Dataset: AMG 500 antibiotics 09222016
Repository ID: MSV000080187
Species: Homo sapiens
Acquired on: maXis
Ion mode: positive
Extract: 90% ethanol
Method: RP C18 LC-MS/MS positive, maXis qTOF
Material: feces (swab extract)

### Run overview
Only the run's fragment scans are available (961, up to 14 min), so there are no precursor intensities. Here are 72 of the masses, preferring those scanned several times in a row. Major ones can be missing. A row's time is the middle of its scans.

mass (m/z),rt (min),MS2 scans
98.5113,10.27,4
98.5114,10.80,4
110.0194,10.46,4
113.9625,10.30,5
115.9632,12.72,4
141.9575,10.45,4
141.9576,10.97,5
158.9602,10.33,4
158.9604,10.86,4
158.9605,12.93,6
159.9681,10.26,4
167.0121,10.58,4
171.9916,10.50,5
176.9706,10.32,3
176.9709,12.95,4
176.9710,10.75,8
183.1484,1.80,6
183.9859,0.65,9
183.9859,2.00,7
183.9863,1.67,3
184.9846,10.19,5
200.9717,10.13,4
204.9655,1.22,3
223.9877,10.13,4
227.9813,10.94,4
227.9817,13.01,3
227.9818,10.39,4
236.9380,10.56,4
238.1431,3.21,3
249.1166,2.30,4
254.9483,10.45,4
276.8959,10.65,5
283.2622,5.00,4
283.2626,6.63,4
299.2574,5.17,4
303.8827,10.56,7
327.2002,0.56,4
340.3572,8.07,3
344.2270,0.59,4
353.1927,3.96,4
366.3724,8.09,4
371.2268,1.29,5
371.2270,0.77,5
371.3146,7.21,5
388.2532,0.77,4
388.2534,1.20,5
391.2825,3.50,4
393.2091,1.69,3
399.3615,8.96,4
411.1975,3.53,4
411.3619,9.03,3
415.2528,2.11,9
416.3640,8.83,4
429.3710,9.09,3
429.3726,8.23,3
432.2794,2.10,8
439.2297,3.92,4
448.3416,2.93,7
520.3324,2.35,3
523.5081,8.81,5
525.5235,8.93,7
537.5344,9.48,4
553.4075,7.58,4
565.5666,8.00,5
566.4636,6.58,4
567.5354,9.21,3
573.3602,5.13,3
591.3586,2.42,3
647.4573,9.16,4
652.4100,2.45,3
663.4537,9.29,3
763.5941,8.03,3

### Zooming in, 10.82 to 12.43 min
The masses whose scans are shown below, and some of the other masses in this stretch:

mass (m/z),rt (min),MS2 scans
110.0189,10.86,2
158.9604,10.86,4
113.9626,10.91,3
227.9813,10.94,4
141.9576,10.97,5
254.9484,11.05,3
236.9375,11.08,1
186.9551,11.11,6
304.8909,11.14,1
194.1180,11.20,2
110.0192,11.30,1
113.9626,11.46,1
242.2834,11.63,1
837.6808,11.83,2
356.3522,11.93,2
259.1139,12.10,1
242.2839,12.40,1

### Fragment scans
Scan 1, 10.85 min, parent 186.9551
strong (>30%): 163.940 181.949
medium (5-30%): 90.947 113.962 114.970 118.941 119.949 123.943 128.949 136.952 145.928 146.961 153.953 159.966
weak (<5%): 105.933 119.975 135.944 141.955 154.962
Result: Likely inorganic or metal-containing ion. (p = 0.80)

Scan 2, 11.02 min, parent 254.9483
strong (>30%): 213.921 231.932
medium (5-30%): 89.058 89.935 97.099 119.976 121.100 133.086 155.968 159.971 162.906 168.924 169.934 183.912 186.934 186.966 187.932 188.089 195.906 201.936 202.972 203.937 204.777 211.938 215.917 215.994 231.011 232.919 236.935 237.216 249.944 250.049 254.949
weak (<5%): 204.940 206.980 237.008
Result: Best ion formula, uncertain: C7H6Cl3N2O2+. A better scan would help confirm this.

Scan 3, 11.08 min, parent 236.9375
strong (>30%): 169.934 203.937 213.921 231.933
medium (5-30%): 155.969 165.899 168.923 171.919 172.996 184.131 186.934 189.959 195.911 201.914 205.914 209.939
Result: Likely inorganic or metal-containing ion. (p = 0.80)

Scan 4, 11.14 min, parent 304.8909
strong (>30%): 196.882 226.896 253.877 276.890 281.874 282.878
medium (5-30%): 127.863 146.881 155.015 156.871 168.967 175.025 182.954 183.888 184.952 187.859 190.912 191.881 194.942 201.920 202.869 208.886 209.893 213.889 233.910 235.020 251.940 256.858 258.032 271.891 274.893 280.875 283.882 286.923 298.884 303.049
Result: Likely inorganic or metal-containing ion. A better scan would help confirm this. (p = 0.77)

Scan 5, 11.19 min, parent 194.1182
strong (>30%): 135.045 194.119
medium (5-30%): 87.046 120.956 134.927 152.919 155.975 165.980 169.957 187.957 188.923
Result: Best ion formula, uncertain: C11H16NO2+.

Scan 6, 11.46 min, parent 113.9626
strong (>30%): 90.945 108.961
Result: Reads as iron adduct ion (FeC2H4NO+). A better scan would help confirm this. (p = 0.90)

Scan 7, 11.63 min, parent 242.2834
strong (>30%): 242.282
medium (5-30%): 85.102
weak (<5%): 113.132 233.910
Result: The ion is C16H36N+. (p = 1.00). Class: Organonitrogen compounds.
Annotated peaks:
  85.102 C6H13+
  113.132 C8H17+
  242.282 C16H36N+ (precursor)

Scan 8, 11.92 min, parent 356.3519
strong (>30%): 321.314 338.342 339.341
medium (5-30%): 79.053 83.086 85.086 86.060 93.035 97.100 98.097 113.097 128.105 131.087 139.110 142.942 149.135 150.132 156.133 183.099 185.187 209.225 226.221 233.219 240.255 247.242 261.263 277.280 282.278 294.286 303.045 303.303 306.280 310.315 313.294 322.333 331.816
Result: The ion is C22H46NO2+. (p = 0.99).
Annotated peaks:
  79.053 C6H7+
  83.086 C6H11+
  86.060 C4H8NO+
  97.100 C7H13+
  98.097 C6H12N+
  282.278 C18H36NO+
  303.303 C22H39+
  321.314 C22H41O+
  338.342 C22H44NO+

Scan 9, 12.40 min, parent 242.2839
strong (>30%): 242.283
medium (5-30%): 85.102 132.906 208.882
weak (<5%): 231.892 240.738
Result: The ion is C16H36N+.

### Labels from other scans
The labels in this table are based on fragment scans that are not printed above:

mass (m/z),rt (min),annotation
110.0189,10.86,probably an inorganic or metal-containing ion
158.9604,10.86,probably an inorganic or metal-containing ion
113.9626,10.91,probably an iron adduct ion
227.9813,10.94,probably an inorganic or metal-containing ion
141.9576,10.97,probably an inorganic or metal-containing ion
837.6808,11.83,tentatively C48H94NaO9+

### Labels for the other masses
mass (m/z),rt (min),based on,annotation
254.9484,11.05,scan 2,tentatively C7H6Cl3N2O2+
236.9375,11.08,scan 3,probably an inorganic or metal-containing ion
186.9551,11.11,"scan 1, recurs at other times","probably an inorganic or metal-containing ion (perhaps background, or a peak's tail)"
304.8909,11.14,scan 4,probably an inorganic or metal-containing ion
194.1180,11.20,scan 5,tentatively C11H16NO2+
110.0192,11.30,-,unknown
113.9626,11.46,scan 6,probably an iron adduct ion
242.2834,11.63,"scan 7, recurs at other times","C16H36N+ (perhaps background, or a peak's tail)"
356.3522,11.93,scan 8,C22H46NO2+
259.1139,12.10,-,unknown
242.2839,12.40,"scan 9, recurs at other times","probably C16H36N+ (perhaps background, or a peak's tail)"